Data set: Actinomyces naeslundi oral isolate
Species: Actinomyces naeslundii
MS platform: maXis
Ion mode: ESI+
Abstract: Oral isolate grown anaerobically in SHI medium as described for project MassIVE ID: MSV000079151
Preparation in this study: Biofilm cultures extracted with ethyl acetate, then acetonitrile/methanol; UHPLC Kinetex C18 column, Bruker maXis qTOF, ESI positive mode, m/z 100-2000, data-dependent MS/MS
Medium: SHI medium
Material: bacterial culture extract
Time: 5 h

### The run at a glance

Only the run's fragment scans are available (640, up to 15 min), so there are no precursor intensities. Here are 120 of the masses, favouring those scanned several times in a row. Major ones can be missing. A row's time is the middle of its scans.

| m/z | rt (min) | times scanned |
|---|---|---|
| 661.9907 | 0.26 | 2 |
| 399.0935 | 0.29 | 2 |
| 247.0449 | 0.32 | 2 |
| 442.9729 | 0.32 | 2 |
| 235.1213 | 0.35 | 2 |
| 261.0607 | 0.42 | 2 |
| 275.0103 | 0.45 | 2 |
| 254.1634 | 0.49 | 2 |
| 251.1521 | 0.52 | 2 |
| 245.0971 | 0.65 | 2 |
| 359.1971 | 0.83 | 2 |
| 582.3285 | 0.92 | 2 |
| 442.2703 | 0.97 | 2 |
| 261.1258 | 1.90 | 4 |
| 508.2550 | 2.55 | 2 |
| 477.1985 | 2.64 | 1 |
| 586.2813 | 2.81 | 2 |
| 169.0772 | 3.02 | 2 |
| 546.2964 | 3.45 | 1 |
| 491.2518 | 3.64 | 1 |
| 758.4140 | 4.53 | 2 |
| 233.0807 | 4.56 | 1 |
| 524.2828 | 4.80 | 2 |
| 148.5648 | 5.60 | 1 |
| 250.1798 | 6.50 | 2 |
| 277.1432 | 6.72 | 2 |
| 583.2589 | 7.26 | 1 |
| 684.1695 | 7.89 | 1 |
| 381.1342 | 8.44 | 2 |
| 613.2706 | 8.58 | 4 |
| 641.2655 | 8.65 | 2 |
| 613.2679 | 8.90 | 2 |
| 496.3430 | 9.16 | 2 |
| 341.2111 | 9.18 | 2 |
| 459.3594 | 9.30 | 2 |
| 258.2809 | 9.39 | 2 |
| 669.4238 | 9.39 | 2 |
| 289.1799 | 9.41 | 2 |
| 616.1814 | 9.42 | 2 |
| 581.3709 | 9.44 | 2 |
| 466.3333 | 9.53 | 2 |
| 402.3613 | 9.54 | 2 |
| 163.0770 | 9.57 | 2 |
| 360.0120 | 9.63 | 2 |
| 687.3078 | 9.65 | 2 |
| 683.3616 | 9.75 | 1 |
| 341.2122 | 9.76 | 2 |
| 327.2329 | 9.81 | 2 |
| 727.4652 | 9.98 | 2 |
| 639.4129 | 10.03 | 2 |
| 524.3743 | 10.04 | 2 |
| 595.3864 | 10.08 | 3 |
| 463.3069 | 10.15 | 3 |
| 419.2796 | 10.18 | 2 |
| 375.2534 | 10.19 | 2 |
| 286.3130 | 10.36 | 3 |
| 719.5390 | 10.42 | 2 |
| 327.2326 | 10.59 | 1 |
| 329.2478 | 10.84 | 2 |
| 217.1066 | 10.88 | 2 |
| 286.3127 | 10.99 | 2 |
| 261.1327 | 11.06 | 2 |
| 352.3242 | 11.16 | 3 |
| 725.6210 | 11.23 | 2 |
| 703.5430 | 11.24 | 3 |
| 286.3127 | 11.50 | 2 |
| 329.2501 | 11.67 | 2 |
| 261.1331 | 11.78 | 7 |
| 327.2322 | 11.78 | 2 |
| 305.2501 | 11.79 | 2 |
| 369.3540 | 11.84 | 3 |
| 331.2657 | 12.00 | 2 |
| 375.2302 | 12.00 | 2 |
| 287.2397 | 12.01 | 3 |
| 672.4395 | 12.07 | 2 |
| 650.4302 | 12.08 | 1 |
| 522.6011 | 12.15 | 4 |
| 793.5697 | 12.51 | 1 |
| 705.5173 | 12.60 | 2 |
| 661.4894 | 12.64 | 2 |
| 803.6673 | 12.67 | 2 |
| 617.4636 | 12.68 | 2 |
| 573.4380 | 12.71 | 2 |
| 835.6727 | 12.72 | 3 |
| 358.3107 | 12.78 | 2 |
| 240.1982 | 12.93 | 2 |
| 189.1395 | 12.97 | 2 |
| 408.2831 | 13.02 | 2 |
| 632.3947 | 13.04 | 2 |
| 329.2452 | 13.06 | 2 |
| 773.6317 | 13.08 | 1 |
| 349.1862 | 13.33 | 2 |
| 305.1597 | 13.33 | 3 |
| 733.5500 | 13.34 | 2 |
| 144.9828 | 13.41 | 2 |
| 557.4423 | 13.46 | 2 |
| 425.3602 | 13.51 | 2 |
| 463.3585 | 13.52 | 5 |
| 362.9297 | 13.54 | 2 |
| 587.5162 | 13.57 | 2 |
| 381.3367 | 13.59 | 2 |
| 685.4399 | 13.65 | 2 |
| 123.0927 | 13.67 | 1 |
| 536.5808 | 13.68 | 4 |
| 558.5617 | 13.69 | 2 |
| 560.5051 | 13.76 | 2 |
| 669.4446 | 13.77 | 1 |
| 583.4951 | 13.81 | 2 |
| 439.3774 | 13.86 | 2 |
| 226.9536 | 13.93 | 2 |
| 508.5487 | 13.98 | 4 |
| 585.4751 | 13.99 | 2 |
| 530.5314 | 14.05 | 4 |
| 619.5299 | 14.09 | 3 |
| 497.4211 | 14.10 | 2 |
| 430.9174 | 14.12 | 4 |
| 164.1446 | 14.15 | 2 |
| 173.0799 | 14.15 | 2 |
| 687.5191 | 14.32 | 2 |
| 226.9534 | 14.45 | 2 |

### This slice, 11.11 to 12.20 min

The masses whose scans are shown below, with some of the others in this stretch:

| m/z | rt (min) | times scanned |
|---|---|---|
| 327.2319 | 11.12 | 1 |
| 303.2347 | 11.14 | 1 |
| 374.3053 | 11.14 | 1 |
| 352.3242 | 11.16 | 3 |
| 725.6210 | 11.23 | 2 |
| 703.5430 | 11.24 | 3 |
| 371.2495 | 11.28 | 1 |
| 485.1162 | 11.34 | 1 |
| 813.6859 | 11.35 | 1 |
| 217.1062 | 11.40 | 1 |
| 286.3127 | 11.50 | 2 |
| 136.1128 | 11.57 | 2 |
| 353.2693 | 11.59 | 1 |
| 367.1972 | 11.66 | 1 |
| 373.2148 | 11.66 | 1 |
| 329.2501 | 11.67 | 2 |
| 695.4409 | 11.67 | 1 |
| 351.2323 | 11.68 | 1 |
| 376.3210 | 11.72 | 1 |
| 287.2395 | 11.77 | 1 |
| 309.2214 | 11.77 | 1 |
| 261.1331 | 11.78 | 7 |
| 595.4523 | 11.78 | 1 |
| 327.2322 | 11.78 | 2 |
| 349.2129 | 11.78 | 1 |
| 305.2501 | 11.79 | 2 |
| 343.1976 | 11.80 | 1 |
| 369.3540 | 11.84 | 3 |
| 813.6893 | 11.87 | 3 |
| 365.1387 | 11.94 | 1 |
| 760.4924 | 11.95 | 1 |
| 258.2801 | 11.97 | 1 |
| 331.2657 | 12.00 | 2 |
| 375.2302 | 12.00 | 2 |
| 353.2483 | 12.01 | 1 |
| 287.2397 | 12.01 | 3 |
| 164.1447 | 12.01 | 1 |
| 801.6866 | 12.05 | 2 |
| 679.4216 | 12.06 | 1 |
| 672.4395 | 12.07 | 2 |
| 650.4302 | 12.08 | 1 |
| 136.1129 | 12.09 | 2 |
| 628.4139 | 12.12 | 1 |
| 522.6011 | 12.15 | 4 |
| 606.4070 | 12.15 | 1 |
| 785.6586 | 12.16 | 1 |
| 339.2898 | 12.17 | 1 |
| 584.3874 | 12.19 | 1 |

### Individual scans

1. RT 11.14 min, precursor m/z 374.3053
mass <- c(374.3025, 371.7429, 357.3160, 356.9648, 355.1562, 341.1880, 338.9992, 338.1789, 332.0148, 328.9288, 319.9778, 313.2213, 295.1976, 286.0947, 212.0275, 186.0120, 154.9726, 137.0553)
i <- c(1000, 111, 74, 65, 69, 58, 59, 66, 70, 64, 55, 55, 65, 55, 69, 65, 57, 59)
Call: Best ion formula, uncertain: C22H41NNaO2+. Another ion of the same compound would help confirm this.

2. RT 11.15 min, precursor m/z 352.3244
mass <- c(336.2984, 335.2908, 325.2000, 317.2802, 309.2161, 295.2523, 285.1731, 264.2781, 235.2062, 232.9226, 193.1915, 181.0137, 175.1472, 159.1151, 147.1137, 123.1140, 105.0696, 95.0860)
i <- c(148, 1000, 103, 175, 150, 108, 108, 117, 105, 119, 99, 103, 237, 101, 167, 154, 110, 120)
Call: Best ion formula, uncertain: C22H42NO2+. A better scan would help confirm this. Some main peaks are unassigned, so the spectrum may be mixed.

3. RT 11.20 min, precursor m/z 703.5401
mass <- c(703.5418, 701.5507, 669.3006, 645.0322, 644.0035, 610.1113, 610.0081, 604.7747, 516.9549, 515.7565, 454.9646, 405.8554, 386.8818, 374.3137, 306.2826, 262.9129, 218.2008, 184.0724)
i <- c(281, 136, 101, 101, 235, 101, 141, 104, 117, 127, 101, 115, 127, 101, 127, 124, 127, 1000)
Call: A weak lead: PC O-30:3, C38H72NO7P, [M+NH4]+. Some main peaks are unassigned, so the spectrum may be mixed.

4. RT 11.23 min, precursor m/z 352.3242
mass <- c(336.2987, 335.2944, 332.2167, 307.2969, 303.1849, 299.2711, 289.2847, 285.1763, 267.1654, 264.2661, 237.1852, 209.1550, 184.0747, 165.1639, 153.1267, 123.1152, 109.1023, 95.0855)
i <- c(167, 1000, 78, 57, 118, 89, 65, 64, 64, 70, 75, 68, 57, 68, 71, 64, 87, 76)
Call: Best ion formula, uncertain: C22H42NO2+. A better scan would help confirm this. (p = 0.77).
Fragment ions: 335.2944 C22H39O2+ (loss of NH3); 307.2969 C21H39O+ (loss of CH3NO); 299.2711 C22H35+ (loss of 2 H2O + NH3); 165.1639 C12H21+; 153.1267 C10H17O+; 95.0855 C7H11+

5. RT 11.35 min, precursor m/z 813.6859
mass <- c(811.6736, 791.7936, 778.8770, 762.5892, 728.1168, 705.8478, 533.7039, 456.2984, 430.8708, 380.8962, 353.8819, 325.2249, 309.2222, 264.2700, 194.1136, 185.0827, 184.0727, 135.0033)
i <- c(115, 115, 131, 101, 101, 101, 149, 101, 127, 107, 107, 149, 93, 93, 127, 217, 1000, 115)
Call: Ion C47H94N2O6P+, likely [M+H]+ of C47H93N2O6P; structure open. (p = 0.75).
Fragment ions: 456.2984 C25H45O5P+•; 184.0727 C5H15NO4P+

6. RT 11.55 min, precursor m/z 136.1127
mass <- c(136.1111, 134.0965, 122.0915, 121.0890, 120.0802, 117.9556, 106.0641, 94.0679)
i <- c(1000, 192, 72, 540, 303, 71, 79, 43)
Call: The ion is C9H14N+. (p = 1.00). Likely class: Pyridines and derivatives.
Fragment ions: 136.1111 C9H14N+ (precursor); 121.0890 C8H11N+•; 120.0802 C8H10N+ (loss of CH4); 106.0641 C7H8N+ (loss of C2H6)

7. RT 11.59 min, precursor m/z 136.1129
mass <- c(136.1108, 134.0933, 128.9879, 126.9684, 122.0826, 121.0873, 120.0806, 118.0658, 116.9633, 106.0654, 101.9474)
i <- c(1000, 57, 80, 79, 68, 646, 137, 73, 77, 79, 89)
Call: The ion is C9H14N+. A better scan would help confirm this. (p = 0.98).
Fragment ions: 136.1108 C9H14N+ (precursor); 121.0873 C8H11N+•; 120.0806 C8H10N+ (loss of CH4); 106.0654 C7H8N+ (loss of C2H6)

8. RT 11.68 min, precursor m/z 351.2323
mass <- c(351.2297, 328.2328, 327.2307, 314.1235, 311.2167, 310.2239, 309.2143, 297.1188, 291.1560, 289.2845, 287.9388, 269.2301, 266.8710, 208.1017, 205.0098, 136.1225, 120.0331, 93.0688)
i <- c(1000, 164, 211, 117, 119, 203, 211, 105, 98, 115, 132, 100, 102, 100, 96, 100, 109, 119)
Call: Best ion formula, uncertain: C22H32NaO2+. Another ion of the same compound would help confirm this.

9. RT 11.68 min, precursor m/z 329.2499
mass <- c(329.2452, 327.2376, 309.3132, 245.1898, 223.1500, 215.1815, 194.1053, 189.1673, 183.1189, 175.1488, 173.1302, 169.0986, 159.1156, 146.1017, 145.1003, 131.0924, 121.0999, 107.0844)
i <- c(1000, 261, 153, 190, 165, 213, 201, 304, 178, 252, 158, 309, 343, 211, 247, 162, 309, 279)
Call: Best ion formula, uncertain: C22H33O2+. A better scan would help confirm this. Some main peaks are unassigned, so the spectrum may be mixed.

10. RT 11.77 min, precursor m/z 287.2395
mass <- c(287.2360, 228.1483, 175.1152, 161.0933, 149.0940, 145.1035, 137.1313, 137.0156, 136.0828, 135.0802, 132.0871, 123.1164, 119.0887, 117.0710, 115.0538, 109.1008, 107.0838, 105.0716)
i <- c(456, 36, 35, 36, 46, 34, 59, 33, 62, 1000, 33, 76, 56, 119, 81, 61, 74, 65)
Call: Best ion formula, uncertain: C20H31O+. (p = 0.61).
Fragment ions: 287.2360 C20H31O+ (precursor); 137.1313 C10H17+; 135.0802 C9H11O+; 123.1164 C9H15+; 115.0538 C9H7+; 109.1008 C8H13+

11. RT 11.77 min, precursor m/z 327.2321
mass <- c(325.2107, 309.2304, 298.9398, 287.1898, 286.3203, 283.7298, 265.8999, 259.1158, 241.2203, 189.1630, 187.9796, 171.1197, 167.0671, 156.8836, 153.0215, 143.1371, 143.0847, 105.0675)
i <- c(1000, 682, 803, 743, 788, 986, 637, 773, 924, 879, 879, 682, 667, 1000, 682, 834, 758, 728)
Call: Best ion formula, uncertain: C20H32NaO2+. Another ion of the same compound would help confirm this.

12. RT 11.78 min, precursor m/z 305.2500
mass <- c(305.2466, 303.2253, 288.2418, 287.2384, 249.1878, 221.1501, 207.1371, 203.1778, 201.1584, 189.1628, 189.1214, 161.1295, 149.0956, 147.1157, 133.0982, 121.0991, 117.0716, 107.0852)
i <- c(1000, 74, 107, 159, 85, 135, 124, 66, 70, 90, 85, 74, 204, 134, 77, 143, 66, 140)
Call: The ion is C20H33O2+.

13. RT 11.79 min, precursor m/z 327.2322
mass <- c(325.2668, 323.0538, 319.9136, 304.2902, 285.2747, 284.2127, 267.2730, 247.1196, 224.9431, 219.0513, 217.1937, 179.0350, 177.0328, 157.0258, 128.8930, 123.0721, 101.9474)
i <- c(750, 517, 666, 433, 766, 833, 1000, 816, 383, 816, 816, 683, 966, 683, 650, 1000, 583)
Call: Best ion formula, uncertain: C20H32NaO2+. Another ion of the same compound would help confirm this.

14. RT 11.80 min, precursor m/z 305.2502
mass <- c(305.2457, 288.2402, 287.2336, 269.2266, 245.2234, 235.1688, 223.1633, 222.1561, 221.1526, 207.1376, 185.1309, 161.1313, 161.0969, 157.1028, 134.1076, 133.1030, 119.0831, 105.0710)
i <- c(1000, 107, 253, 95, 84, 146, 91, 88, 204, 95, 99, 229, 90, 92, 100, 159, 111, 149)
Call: Best ion formula, uncertain: C20H33O2+.

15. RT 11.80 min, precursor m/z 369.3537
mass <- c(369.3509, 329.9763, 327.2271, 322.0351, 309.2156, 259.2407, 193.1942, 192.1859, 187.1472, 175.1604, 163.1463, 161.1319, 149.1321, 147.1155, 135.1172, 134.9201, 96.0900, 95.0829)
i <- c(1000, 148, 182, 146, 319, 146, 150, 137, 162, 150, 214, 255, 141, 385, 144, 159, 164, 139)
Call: Best ion formula, uncertain: C27H45+. A better scan would help confirm this. Some main peaks are unassigned, so the spectrum may be mixed.

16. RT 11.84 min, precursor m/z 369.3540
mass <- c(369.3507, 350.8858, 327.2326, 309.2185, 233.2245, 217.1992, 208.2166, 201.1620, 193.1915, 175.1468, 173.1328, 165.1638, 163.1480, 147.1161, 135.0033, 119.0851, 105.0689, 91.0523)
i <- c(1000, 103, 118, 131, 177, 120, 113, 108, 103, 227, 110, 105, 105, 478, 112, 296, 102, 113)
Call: Best ion formula, uncertain: C27H45+. A better scan would help confirm this.

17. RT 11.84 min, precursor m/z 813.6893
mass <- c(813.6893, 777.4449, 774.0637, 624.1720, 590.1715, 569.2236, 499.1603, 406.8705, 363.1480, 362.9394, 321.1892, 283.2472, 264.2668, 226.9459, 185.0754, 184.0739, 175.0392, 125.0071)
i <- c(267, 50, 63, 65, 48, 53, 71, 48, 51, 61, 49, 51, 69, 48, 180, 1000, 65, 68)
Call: Best ion formula, uncertain: C47H94N2O6P+. (p = 0.58).
Fragment ions: 813.6893 C47H94N2O6P+ (precursor); 264.2668 C18H34N+; 175.0392 C10H7O3+

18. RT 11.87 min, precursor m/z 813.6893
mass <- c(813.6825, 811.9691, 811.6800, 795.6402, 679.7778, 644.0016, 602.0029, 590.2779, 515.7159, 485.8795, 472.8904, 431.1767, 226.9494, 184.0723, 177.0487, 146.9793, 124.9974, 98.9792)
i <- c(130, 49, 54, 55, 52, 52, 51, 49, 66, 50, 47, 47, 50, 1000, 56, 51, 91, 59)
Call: Ion C47H94N2O6P+, likely [M+H]+ of C47H93N2O6P; structure open. (p = 0.78). Likely class: Sphingolipids.
Fragment ions: 813.6825 C47H94N2O6P+ (precursor); 184.0723 C5H15NO4P+; 124.9974 C4HN2O3+

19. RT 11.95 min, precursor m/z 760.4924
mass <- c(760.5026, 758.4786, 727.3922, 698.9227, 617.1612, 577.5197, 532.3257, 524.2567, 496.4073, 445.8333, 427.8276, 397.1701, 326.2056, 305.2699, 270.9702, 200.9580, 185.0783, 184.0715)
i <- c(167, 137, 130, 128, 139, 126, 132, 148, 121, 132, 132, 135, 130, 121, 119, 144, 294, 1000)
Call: A weak lead: PE 38:7;O, C43H72NO9P, [M+H-H2O]+.

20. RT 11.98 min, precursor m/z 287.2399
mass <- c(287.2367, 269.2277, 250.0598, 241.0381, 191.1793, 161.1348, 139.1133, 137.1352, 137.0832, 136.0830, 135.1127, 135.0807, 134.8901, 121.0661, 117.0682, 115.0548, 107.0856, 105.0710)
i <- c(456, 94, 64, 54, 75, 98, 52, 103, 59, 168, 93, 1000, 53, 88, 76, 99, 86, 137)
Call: Ion C20H31O+, likely [M+H]+ of C20H30O; structure open. A better scan would help confirm this. (p = 0.76).
Fragment ions: 287.2367 C20H31O+ (precursor); 191.1793 C14H23+ (loss of C6H8O); 135.0807 C9H11O+; 107.0856 C8H11+

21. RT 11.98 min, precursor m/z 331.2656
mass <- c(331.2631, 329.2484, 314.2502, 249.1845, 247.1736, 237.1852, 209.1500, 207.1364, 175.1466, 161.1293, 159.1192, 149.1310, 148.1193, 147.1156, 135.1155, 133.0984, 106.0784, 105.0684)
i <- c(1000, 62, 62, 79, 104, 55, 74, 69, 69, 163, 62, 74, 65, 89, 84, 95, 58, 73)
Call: Best ion formula, uncertain: C22H35O2+.

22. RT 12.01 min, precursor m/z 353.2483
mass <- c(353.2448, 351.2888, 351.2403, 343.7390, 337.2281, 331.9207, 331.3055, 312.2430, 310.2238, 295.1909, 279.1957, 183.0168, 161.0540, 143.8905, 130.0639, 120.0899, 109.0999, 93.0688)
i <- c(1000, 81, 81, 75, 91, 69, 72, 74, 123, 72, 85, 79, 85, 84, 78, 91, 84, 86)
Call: Best ion formula, uncertain: C22H34NaO2+. Another ion of the same compound would help confirm this.

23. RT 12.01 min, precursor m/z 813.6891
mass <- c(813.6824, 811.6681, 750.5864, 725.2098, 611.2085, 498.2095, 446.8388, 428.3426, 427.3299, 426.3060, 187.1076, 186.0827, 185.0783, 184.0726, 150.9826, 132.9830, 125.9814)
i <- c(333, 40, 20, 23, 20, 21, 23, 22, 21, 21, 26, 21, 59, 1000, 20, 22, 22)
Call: A weak lead: SM 42:2;O2, C47H93N2O6P, [M+H]+. A better scan would help confirm this. (p = 0.55).
Fragment ions: 813.6824 C47H94N2O6P+ (precursor); 184.0726 C5H15NO4P+

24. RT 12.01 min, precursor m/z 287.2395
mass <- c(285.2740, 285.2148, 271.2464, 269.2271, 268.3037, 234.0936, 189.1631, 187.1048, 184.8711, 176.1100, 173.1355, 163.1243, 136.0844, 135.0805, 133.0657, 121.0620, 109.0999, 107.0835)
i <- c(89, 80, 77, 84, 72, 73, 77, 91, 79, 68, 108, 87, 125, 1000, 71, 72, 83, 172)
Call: Ion C20H31O+, likely [M+H]+ of C20H30O; structure open. A better scan would help confirm this. (p = 0.77).
Fragment ions: 189.1631 C14H21+ (loss of C6H10O); 135.0805 C9H11O+; 109.0999 C8H13+

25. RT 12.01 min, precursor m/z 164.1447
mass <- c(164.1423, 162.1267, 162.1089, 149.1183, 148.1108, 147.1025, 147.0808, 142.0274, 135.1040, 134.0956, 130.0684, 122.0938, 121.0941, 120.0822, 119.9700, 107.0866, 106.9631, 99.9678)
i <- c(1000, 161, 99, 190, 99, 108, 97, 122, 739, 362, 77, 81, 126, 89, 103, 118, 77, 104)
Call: Ion C11H18N+, likely [M+H]+ of C11H17N; structure open. (p = 0.90).
Fragment ions: 164.1423 C11H18N+ (precursor); 149.1183 C10H15N+•; 148.1108 C10H14N+ (loss of CH4); 135.1040 C9H13N+•; 134.0956 C9H12N+ (loss of C2H6)

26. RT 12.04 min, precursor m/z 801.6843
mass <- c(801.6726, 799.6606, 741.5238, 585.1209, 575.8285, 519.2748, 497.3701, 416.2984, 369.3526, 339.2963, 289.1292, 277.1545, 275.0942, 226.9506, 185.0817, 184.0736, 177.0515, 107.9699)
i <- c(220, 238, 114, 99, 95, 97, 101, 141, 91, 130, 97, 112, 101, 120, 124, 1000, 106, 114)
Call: Best ion formula, uncertain: C46H94N2O6P+.

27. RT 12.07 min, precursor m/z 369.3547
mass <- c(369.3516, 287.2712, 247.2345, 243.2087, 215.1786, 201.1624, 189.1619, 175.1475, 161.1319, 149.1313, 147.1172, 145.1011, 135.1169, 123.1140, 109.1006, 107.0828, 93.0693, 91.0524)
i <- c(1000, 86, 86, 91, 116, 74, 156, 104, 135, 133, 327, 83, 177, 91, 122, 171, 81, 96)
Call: Best ion formula, uncertain: C27H45+. (p = 0.86).
Fragment ions: 369.3516 C27H45+ (precursor); 287.2712 C21H35+ (loss of C6H10); 243.2087 C18H27+; 215.1786 C16H23+; 201.1624 C15H21+; 175.1475 C13H19+; 161.1319 C12H17+; 149.1313 C11H17+; 147.1172 C11H15+; 145.1011 C11H13+; 135.1169 C10H15+; 109.1006 C8H13+; 93.0693 C7H9+
Structure candidates, most likely first: Cholesterol, CC(C)CCCC(C)C1CCC2C3CC=C4CC(O)CCC4(C)C3CCC12C as [M+H-H2O]+, p=0.10; CC(C)CCCC(C)C1CCC2C3C=CC4=CCCCC4(C)C3CCC12C as [M+H]+, p=0.05; not listed, p=0.85

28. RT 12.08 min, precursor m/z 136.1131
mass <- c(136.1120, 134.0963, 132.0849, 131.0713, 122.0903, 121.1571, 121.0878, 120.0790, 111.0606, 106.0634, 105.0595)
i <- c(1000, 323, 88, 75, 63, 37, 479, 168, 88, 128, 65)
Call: The ion is C9H14N+.

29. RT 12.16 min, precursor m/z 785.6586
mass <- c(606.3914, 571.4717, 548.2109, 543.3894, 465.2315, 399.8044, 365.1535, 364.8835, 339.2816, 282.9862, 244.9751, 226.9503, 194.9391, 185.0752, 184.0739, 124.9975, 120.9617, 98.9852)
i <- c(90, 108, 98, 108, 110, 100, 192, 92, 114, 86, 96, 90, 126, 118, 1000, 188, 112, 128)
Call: Best ion formula, uncertain: C45H90N2O6P+.

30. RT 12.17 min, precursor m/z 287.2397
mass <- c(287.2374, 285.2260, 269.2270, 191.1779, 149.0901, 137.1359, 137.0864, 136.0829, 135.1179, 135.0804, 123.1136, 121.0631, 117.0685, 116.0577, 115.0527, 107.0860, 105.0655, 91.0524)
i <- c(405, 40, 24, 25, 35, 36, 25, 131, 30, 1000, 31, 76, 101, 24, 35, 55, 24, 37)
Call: Best ion formula, uncertain: C20H31O+. (p = 0.55).
Fragment ions: 287.2374 C20H31O+ (precursor); 135.0804 C9H11O+; 117.0685 C9H9+; 107.0860 C8H11+

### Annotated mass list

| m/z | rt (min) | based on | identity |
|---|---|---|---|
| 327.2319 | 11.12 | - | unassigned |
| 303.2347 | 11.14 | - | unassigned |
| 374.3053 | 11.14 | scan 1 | tentatively C22H41NNaO2+ |
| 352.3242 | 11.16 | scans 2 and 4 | tentatively C22H42NO2+ (the spectrum may be mixed) |
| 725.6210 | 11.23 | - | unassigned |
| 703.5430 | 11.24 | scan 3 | tentatively PC O-30:3, C38H72NO7P [M+NH4]+ (the spectrum may be mixed) |
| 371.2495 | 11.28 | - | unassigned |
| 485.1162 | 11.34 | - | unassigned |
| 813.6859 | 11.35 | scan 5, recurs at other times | probably C47H93N2O6P [M+H]+ (perhaps background, or a peak's tail) |
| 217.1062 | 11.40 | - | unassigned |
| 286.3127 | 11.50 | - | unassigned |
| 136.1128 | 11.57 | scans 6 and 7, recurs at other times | C9H14N+ (perhaps background, or a peak's tail) |
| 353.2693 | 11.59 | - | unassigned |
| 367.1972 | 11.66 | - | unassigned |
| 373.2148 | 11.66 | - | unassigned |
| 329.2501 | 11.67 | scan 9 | tentatively C22H33O2+ (the spectrum may be mixed) |
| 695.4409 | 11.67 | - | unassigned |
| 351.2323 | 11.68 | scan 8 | tentatively C22H32NaO2+ |
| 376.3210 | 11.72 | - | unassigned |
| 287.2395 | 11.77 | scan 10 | tentatively C20H31O+ |
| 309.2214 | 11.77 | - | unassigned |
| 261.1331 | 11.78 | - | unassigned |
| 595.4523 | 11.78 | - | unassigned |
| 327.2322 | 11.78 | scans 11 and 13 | tentatively C20H32NaO2+ |
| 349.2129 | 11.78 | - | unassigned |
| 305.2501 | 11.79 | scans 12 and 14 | probably C20H33O2+ |
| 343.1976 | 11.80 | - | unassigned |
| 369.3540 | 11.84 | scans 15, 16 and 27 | tentatively C27H45+ (the spectrum may be mixed) |
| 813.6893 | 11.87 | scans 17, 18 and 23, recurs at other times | tentatively SM 42:2;O2, C47H93N2O6P [M+H]+ (perhaps background, or a peak's tail) |
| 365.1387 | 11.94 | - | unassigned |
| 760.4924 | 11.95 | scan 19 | tentatively PE 38:7;O, C43H72NO9P [M+H-H2O]+ |
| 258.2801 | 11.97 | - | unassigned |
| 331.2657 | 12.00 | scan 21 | tentatively C22H35O2+ |
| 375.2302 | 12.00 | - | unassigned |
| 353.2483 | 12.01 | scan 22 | tentatively C22H34NaO2+ |
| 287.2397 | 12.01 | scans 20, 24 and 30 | probably C20H30O [M+H]+ |
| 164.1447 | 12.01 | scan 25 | probably C11H17N [M+H]+ |
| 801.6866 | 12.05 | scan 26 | tentatively C46H94N2O6P+ |
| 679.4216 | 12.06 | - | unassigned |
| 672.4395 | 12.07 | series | likely a PEG-type polymer or detergent, one of a series with steps of C2H4O |
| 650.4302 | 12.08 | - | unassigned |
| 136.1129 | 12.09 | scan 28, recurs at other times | probably C9H14N+ (perhaps background, or a peak's tail) |
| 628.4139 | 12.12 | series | likely a PEG-type polymer or detergent, one of a series with steps of C2H4O |
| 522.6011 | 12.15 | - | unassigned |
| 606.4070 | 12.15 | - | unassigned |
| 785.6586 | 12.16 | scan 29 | tentatively C45H90N2O6P+ |
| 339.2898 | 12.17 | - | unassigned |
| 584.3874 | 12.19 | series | likely a PEG-type polymer or detergent, one of a series with steps of C2H4O |